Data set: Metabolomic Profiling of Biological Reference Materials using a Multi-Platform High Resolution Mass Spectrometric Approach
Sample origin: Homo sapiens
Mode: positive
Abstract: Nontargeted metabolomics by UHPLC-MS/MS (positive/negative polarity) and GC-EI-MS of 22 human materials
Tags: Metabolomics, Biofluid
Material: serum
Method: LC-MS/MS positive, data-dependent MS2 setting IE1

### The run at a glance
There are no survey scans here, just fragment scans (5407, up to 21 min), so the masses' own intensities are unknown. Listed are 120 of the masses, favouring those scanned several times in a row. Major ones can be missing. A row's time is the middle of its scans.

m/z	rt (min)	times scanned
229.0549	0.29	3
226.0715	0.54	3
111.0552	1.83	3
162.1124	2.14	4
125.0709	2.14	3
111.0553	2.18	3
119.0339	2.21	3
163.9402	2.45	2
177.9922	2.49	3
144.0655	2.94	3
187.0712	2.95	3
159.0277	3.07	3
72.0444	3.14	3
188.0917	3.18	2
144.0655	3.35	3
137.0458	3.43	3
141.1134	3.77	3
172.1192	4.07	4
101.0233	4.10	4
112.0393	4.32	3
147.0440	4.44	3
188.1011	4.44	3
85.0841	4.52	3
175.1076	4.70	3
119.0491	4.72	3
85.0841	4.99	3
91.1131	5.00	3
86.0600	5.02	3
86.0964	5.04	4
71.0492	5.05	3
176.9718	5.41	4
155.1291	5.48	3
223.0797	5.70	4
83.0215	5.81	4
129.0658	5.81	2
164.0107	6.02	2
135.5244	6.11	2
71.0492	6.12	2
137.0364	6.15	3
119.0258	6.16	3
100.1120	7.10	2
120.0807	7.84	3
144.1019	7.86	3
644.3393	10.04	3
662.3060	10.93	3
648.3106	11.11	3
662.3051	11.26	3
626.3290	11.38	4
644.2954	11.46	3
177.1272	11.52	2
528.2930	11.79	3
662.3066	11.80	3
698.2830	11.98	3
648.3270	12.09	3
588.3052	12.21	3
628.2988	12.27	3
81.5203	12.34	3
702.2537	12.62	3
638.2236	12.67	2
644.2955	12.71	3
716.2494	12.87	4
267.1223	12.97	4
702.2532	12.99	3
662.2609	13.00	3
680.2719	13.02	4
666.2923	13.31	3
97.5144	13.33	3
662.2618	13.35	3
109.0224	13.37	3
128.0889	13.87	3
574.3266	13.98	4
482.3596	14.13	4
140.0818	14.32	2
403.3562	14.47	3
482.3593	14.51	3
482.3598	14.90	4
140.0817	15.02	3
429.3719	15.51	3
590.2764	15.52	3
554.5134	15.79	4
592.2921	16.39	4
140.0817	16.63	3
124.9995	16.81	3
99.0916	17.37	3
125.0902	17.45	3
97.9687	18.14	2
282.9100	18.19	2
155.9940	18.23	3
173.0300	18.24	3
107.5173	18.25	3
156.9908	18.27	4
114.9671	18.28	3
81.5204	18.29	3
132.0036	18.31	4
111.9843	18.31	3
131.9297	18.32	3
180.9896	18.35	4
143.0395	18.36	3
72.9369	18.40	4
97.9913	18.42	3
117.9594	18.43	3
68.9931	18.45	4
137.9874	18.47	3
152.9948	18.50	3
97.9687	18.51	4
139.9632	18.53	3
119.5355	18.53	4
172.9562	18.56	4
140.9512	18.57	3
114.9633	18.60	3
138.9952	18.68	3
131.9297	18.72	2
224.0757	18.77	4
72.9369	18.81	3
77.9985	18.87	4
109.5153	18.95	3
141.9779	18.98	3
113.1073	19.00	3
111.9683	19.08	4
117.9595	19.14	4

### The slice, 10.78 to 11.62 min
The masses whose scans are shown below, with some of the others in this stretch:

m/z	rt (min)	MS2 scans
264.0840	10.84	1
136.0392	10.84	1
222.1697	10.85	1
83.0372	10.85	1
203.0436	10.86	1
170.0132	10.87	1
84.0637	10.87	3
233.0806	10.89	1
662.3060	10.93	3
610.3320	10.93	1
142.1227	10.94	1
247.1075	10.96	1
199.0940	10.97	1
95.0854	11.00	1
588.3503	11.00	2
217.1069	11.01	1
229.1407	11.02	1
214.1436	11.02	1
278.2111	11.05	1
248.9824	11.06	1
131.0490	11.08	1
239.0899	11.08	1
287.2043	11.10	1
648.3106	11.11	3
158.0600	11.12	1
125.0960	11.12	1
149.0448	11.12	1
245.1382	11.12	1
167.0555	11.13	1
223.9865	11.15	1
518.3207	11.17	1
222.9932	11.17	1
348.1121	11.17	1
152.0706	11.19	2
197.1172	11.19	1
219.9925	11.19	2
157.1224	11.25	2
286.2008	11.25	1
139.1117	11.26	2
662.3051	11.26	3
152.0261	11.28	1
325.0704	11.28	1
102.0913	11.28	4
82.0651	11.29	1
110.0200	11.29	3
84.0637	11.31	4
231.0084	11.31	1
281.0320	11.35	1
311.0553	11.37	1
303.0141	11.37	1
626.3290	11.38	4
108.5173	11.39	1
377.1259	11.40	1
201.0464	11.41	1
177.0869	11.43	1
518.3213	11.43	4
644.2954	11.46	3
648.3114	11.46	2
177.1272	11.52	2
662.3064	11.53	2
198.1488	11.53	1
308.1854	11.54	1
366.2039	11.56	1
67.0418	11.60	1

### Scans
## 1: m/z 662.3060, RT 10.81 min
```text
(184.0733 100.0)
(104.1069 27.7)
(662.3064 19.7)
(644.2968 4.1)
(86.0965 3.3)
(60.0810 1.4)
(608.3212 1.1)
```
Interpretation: Small ions: 104.1069 C5H14NO+. Ranked ion formulas (unconfirmed): C36H44N3O9+, score 0.40.

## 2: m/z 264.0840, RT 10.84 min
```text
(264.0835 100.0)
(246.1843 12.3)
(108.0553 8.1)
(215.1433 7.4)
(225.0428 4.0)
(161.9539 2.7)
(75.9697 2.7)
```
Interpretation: Ion formula probably C11H15NNaO5+. This ion alone may not settle the call.

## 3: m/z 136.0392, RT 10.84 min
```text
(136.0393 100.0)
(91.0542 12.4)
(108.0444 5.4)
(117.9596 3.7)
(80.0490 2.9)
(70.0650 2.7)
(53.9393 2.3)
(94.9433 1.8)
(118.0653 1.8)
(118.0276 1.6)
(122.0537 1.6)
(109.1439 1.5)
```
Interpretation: Ion formula probably C7H6NO2+.

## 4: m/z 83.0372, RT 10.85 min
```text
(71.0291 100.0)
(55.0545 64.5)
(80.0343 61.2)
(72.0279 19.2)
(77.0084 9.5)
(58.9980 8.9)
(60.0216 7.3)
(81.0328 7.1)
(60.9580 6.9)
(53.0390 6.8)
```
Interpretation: Small ions: 53.0390 C4H5+.

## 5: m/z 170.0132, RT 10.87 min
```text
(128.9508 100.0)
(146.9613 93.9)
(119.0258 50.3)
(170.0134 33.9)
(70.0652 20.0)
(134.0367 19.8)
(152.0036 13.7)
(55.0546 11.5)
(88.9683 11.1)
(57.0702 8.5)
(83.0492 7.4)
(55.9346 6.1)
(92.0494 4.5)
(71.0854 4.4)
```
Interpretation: Reads as iron adduct ion (FeC5H10N2O+). (p = 0.81)

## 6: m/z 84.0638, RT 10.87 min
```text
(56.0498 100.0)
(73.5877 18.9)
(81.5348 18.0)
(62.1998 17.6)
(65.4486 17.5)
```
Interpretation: Ion C4H7N2+, likely [M+H]+ of C4H6N2; structure open. The selected precursor is its M+1 isotope peak. (p = 0.91)

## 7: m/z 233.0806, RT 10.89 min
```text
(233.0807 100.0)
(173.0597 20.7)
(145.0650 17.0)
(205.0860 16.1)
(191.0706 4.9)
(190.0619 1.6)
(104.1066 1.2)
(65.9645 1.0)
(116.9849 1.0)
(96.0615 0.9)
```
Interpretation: Ion C13H13O4+, likely [M+H]+ of C13H12O4; structure open. (p = 0.72). Likely class: Naphthalenes.
Structure candidates for C13H12O4 [M+H]+, most likely first:
26% 6-hydroxy-4,5-dimethoxynaphthalene-2-carbaldehyde, COc1cc(C=O)cc2ccc(O)c(OC)c12
11% 4-hydroxy-3,8-dimethoxynaphthalene-1-carbaldehyde, COc1cc(C=O)c2c(OC)cccc2c1O
7% 6-hydroxy-5,7-dimethoxynaphthalene-2-carbaldehyde, COc1cc2cc(C=O)ccc2c(OC)c1O
4% 6-hydroxy-4,7-dimethoxynaphthalene-1-carbaldehyde, COc1cc2c(C=O)ccc(OC)c2cc1O
52% something else
Peak assignments:
145.0650: C10H9O+ (C3H4O3 lost)
173.0597: C11H9O2+ (C2H4O2 lost)
191.0706: C11H11O3+ (C2H2O lost)
205.0860: C12H13O3+ (CO lost)
233.0807: precursor

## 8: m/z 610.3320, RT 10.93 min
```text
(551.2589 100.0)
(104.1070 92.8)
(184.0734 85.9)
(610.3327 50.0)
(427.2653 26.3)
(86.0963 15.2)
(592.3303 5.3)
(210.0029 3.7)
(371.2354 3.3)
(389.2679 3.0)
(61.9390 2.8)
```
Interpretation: Ion formula probably C28H53NO11P+. This ion alone may not settle the call. (p = 0.69).
Peak assignments:
86.0963: C5H12N+
104.1070: C5H14NO+
184.0734: C5H15NO4P+
610.3327: precursor

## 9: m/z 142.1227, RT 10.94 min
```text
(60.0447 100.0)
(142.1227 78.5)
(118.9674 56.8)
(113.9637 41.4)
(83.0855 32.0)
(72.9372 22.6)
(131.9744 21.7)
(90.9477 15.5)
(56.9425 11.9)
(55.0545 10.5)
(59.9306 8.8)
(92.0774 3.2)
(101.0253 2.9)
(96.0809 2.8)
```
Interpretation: Ion C8H16NO+, likely [M+H]+ of C8H15NO; structure open.

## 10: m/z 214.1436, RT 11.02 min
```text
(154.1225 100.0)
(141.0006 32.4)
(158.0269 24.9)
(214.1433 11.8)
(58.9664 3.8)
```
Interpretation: Ion C11H20NO3+, likely [M+H]+ of C11H19NO3; structure open. (p = 0.76).
Peak assignments:
154.1225: C9H16NO+ (C2H4O2 lost)
214.1433: precursor

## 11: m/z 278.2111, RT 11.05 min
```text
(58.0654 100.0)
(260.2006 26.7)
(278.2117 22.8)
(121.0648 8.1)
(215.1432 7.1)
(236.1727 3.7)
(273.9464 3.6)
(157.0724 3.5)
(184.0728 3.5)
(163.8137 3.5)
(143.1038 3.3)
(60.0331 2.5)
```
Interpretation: Best structure, with high confidence: Venlafaxine, COc1ccc(C(CN(C)C)C2(O)CCCCC2)cc1 (C17H27NO2, [M+H]+). (p = 0.93). Likely class: Phenol ethers.
Structure candidates for C17H27NO2 [M+H]+, most likely first:
93% Venlafaxine, COc1ccc(C(CN(C)C)C2(O)CCCCC2)cc1
7% something else
Peak assignments:
58.0654: C3H8N+ dimethyliminium
121.0648: C8H9O+
215.1432: C15H19O+
260.2006: C17H26NO+ (H2O lost)
278.2117: precursor

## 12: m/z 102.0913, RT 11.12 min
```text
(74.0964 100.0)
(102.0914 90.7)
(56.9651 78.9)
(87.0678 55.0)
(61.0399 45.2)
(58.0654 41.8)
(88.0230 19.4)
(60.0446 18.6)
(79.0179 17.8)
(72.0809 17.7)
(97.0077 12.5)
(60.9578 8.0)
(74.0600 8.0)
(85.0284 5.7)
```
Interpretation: Ion formula C5H12NO+; adduct and structure open. (p = 0.98).
Peak assignments:
58.0654: C3H8N+ (C2H4O lost)
60.0446: C2H6NO+ (C3H6 lost)
72.0809: C4H10N+ (CH2O lost)
74.0600: C3H8NO+ (C2H4 lost)
74.0964: C4H12N+ (CO lost)
102.0914: precursor

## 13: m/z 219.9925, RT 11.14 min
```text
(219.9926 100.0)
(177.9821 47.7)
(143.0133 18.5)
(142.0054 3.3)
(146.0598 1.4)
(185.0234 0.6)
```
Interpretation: Ion C8H8Cl2NO2+, likely [M+H]+ of C8H7Cl2NO2; structure open. (p = 1.00).
Structure candidates for C8H7Cl2NO2 [M+H]+, most likely first:
46% N-(3,5-dichloro-4-hydroxyphenyl)acetamide, CC(=O)Nc1cc(Cl)c(O)c(Cl)c1
3% N-(2,5-dichloro-4-hydroxyphenyl)acetamide, CC(=O)Nc1cc(Cl)c(O)cc1Cl
51% something else
Peak assignments:
142.0054: C6H5ClNO+ (C2H3ClO lost)
143.0133: C6H6ClNO+•
177.9821: C6H6Cl2NO+ (C2H2O lost)
219.9926: precursor

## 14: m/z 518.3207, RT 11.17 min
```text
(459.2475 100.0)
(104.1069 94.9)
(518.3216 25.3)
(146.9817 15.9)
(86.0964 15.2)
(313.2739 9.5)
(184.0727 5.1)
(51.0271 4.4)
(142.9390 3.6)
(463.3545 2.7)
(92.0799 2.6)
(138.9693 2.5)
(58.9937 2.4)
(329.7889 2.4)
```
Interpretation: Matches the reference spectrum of LPC 16:0: C24H50NO7P, ion [M+Na]+. Branching and the place of the chain on the backbone are not determined. (lysophosphatidylcholine).
Peak assignments:
86.0964: C5H12N+
104.1069: C5H14NO+
146.9817: C2H5NaO4P+
313.2739: C19H37O3+
459.2475: C21H41NaO7P+ (C3H9N lost)
518.3216: precursor

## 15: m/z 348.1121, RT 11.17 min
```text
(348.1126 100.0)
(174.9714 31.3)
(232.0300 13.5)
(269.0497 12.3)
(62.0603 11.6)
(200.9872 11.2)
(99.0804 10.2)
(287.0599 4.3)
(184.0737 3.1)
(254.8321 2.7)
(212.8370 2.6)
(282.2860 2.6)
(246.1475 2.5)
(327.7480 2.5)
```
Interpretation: Ion formula probably C16H24Cl2NO3+. (p = 0.65).
Structure candidates for C16H23Cl2NO3 [M+H]+, most likely first:
8% CC(C)CC(NCc1cc(Cl)c(OC(C)C)c(Cl)c1)C(=O)O
5% CCCOc1c(Cl)cc(CNC(CC(C)C)C(=O)O)cc1Cl
87% something else
Peak assignments:
62.0603: C2H8NO+
99.0804: C6H11O+
174.9714: C7H5Cl2O+
200.9872: C9H7Cl2O+
232.0300: C10H12Cl2NO+
269.0497: C14H15Cl2O+
287.0599: C14H17Cl2O2+ (C2H7NO lost)
348.1126: precursor

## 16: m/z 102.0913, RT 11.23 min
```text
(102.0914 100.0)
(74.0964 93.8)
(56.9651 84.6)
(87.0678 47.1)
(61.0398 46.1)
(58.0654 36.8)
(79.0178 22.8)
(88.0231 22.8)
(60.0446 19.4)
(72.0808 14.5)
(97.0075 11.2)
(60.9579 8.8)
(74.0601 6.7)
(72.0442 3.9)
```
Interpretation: Ion formula C5H12NO+; adduct and structure open. (p = 0.98).
Peak assignments:
58.0654: C3H8N+ (C2H4O lost)
60.0446: C2H6NO+ (C3H6 lost)
72.0442: C3H6NO+ (C2H6 lost)
72.0808: C4H10N+ (CH2O lost)
74.0601: C3H8NO+ (C2H4 lost)
74.0964: C4H12N+ (CO lost)
102.0914: precursor

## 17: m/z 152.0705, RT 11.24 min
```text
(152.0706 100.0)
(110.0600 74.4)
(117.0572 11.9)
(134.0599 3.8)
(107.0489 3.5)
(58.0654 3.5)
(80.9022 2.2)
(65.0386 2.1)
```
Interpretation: Ion formula C8H10NO2+; adduct and structure open. (p = 1.00).
Peak assignments:
107.0489: C7H7O+ (CH3NO lost)
110.0600: C6H8NO+ (C2H2O lost)
117.0572: C8H7N+•
134.0599: C8H8NO+ (H2O lost)
152.0706: precursor

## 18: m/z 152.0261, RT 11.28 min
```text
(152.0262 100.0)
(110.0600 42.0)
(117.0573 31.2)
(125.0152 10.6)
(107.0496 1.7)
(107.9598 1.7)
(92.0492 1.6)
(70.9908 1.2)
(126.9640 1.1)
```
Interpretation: Ion formula C8H7ClN+; adduct and structure open.

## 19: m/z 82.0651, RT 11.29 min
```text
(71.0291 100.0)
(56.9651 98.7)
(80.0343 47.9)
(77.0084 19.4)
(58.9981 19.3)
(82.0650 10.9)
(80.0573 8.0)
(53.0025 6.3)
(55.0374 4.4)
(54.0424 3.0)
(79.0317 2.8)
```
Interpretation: Ion formula C5H8N+; adduct and structure open. This ion alone may not settle the call. Some main peaks are unassigned, so the spectrum may be mixed.

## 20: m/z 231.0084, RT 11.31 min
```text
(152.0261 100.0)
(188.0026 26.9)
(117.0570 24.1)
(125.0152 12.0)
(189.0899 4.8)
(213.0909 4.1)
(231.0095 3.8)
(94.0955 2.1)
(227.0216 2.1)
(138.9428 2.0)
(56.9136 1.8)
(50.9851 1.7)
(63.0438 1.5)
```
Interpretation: Ion C9H9Cl2N2O+, likely [M+H]+ of C9H8Cl2N2O; structure open. (p = 0.82).
Peak assignments:
117.0570: C8H7N+•
125.0152: C7H6Cl+
152.0261: C8H7ClN+ (CH2ClNO lost)
188.0026: C8H8Cl2N+ (HNCO lost)
231.0095: precursor

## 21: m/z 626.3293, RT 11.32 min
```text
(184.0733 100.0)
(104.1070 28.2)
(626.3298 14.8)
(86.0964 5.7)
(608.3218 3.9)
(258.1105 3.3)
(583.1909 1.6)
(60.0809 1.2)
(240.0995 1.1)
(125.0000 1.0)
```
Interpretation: Ion C28H53NO12P+, likely [M+H]+ of C28H52NO12P; structure open. (p = 0.95).
Peak assignments:
86.0964: C5H12N+
104.1070: C5H14NO+
184.0733: C5H15NO4P+
626.3298: precursor

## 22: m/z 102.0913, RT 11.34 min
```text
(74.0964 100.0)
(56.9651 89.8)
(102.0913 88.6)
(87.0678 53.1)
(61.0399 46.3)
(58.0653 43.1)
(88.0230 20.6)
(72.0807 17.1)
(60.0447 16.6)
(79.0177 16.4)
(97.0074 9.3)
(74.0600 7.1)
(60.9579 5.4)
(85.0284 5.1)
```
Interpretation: Ion formula C5H12NO+; adduct and structure open. (p = 0.98).
Peak assignments:
58.0653: C3H8N+ (C2H4O lost)
60.0447: C2H6NO+ (C3H6 lost)
72.0807: C4H10N+ (CH2O lost)
74.0600: C3H8NO+ (C2H4 lost)
74.0964: C4H12N+ (CO lost)
102.0913: precursor

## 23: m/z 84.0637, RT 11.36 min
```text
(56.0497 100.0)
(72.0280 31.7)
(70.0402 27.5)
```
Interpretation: Ion C4H7N2+, likely [M+H]+ of C4H6N2; structure open. The selected precursor is its M+1 isotope peak. (p = 0.75)

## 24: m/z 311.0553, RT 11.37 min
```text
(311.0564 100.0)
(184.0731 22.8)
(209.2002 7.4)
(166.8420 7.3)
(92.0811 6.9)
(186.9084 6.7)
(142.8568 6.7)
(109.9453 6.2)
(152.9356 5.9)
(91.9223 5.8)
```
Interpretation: Reads as inorganic or metal-containing ion. (p = 0.65)

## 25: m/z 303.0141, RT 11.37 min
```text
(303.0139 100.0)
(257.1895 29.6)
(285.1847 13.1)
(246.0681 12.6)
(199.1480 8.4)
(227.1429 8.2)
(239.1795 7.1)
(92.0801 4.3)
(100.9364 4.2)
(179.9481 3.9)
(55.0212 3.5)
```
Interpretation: Ion formula C12H9ClN2NaO4+; adduct and structure open. This ion alone may not settle the call.

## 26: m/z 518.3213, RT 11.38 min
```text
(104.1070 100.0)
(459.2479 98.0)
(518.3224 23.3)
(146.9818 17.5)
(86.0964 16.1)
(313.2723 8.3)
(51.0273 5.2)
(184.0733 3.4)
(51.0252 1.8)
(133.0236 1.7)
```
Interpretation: C24H50NO7P, seen as [M+Na]+: LPC 16:0. Belongs to lysophosphatidylcholine.
Peak assignments:
86.0964: C5H12N+
104.1070: C5H14NO+
146.9818: C2H5NaO4P+
459.2479: C21H41NaO7P+ (C3H9N lost)
518.3224: precursor

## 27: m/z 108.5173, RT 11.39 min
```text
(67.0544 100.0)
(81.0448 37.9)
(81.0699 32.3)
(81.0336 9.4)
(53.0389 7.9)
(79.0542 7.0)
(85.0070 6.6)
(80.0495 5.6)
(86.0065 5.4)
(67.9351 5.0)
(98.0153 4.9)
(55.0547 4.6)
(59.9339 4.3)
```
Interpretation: Unassigned.

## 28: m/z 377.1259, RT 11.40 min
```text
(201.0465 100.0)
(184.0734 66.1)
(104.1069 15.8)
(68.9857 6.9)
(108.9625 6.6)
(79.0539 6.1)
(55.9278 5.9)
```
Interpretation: Ranked ion formulas (unconfirmed): C18H22N2O5P+, score 0.58; C19H22ClN2O4+, score 0.41. Top candidate: [M+H]+ of C18H21N2O5P. If C18H22N2O5P+: peaks explained: 184.0734 C5H15NO4P+, 104.1069 C5H14NO+, 79.0539 C6H7+.

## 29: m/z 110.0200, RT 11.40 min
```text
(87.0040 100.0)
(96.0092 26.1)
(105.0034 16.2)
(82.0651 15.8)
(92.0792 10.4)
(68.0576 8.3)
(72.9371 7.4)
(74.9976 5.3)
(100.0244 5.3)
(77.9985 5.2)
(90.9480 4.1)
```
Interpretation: Reads as inorganic or metal-containing ion. (p = 0.92)

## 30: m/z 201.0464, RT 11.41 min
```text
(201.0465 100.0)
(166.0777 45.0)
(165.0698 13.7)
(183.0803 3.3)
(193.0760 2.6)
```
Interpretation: Ion formula C13H10Cl+; adduct and structure open. (p = 1.00). Likely class: Benzene and substituted derivatives.
Peak assignments:
165.0698: C13H9+ (HCl lost)
166.0777: C13H10+•
201.0465: precursor

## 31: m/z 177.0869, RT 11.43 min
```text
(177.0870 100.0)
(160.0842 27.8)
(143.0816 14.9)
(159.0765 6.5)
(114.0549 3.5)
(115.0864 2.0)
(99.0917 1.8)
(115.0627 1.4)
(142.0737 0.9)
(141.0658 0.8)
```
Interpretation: Ion formula C6H13N2O4+; adduct and structure open. (p = 0.94).
Peak assignments:
99.0917: C5H11N2+ (CH2O4 lost)
114.0549: C5H8NO2+ (CH5NO2 lost)
115.0864: C5H11N2O+ (CH2O3 lost)
159.0765: C6H11N2O3+ (H2O lost)
177.0870: precursor

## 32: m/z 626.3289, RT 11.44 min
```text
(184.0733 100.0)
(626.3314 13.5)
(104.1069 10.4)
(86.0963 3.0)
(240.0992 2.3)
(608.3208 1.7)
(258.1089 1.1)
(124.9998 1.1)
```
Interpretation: Ion formula C28H53NO12P+; adduct and structure open. (p = 0.96).
Peak assignments:
104.1069: C5H14NO+
184.0733: C5H15NO4P+
626.3314: precursor

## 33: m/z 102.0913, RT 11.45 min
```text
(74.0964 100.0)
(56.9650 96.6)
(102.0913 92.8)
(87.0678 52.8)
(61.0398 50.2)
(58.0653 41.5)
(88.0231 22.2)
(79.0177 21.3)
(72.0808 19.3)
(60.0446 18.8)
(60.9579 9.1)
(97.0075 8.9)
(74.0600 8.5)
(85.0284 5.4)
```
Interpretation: Ion formula C5H12NO+; adduct and structure open. (p = 0.98).
Peak assignments:
58.0653: C3H8N+ (C2H4O lost)
60.0446: C2H6NO+ (C3H6 lost)
72.0808: C4H10N+ (CH2O lost)
74.0600: C3H8NO+ (C2H4 lost)
74.0964: C4H12N+ (CO lost)
102.0913: precursor

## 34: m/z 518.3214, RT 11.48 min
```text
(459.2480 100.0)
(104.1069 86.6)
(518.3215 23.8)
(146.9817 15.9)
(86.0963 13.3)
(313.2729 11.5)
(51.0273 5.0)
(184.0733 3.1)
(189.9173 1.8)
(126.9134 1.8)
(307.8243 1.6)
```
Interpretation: C24H50NO7P, seen as [M+Na]+: LPC 16:0. The spectrum gives chain length, not branching or attachment site. Class: lysophosphatidylcholine.
Peak assignments:
86.0963: C5H12N+
104.1069: C5H14NO+
146.9817: C2H5NaO4P+
313.2729: C19H37O3+
459.2480: C21H41NaO7P+ (C3H9N lost)
518.3215: precursor

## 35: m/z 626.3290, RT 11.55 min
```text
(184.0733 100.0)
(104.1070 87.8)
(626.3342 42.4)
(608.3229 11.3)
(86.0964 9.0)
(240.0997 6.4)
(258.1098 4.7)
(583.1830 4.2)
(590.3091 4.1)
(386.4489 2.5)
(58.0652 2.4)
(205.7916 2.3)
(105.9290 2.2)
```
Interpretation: Ion C28H53NO12P+, likely [M+H]+ of C28H52NO12P; structure open. (p = 0.94).
Peak assignments:
86.0964: C5H12N+
104.1070: C5H14NO+
184.0733: C5H15NO4P+
240.0997: C8H19NO5P+
258.1098: C8H21NO6P+
590.3091: C28H49NO10P+ (2 H2O lost)
626.3342: precursor

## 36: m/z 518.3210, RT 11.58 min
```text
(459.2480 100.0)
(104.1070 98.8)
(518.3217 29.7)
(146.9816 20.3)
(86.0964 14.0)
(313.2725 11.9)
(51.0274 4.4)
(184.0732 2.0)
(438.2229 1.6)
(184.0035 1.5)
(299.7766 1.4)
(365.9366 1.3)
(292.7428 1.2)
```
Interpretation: [M+Na]+ of LPC 16:0, C24H50NO7P; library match, given at the level the spectrum supports. The spectrum gives chain length, not branching or attachment site. Compound class: lysophosphatidylcholine.
Peak assignments:
86.0964: C5H12N+
104.1070: C5H14NO+
146.9816: C2H5NaO4P+
459.2480: C21H41NaO7P+ (C3H9N lost)
518.3217: precursor

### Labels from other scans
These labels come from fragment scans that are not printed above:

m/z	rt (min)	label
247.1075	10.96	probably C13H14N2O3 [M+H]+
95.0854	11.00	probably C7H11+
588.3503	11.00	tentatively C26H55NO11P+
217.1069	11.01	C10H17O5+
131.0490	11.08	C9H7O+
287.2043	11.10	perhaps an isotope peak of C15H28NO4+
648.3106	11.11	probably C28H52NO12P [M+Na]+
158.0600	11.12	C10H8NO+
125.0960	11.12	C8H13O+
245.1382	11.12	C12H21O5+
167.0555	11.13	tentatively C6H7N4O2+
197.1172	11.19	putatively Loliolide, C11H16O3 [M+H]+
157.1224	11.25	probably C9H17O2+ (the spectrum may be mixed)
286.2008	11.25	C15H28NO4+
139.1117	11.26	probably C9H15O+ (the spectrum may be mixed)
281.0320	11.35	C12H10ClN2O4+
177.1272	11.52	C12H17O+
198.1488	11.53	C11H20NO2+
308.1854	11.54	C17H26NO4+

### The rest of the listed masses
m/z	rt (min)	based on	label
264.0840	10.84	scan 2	tentatively C11H15NNaO5+
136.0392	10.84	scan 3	tentatively C7H6NO2+
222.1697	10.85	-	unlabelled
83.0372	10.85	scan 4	unlabelled
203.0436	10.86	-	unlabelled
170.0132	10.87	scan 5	probably an iron adduct ion
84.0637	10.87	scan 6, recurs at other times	perhaps an isotope peak of C4H7N2+ (perhaps background, or a peak's tail)
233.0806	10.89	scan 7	probably C13H12O4 [M+H]+
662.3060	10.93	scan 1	unlabelled
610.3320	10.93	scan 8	tentatively C28H53NO11P+
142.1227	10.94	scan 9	probably C8H15NO [M+H]+
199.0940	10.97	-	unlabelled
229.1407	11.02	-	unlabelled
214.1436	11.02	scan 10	probably C11H19NO3 [M+H]+
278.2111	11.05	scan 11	Venlafaxine, C17H27NO2 [M+H]+
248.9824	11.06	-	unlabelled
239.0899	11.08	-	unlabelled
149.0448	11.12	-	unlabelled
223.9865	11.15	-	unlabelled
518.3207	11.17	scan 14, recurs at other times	putatively LPC 16:0, C24H50NO7P [M+Na]+ (perhaps background, or a peak's tail)
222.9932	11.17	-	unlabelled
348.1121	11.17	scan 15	tentatively C16H24Cl2NO3+
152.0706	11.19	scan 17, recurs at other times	C8H10NO2+ (perhaps background, or a peak's tail)
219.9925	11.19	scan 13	probably C8H7Cl2NO2 [M+H]+
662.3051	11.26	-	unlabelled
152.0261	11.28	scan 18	probably C8H7ClN+
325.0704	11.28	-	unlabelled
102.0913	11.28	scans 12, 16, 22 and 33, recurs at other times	C5H12NO+ (perhaps background, or a peak's tail)
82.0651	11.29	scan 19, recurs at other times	probably C5H8N+ (the spectrum may be mixed) (perhaps background, or a peak's tail)
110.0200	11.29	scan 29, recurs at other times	probably an inorganic or metal-containing ion (perhaps background, or a peak's tail)
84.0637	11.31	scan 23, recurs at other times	perhaps an isotope peak of C4H7N2+ (perhaps background, or a peak's tail)
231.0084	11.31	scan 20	probably C9H8Cl2N2O [M+H]+
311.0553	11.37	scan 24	probably an inorganic or metal-containing ion
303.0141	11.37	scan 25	probably C12H9ClN2NaO4+
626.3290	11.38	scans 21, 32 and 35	probably C28H52NO12P [M+H]+
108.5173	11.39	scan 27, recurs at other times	unlabelled (perhaps background, or a peak's tail)
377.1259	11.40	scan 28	unlabelled
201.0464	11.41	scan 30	C13H10Cl+
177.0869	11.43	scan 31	C6H13N2O4+
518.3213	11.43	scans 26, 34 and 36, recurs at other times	putatively LPC 16:0, C24H50NO7P [M+Na]+ (perhaps background, or a peak's tail)
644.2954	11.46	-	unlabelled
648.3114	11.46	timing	probably [M+Na]+ of the molecule that gives 626.3290 (C28H52NO12P)
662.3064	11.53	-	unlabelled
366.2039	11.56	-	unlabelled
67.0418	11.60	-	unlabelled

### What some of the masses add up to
- At 11.38 min, 2 masses probably come from one molecule, C28H52NO12P: 626.3290 [M+H]+ and 648.3114 [M+Na]+.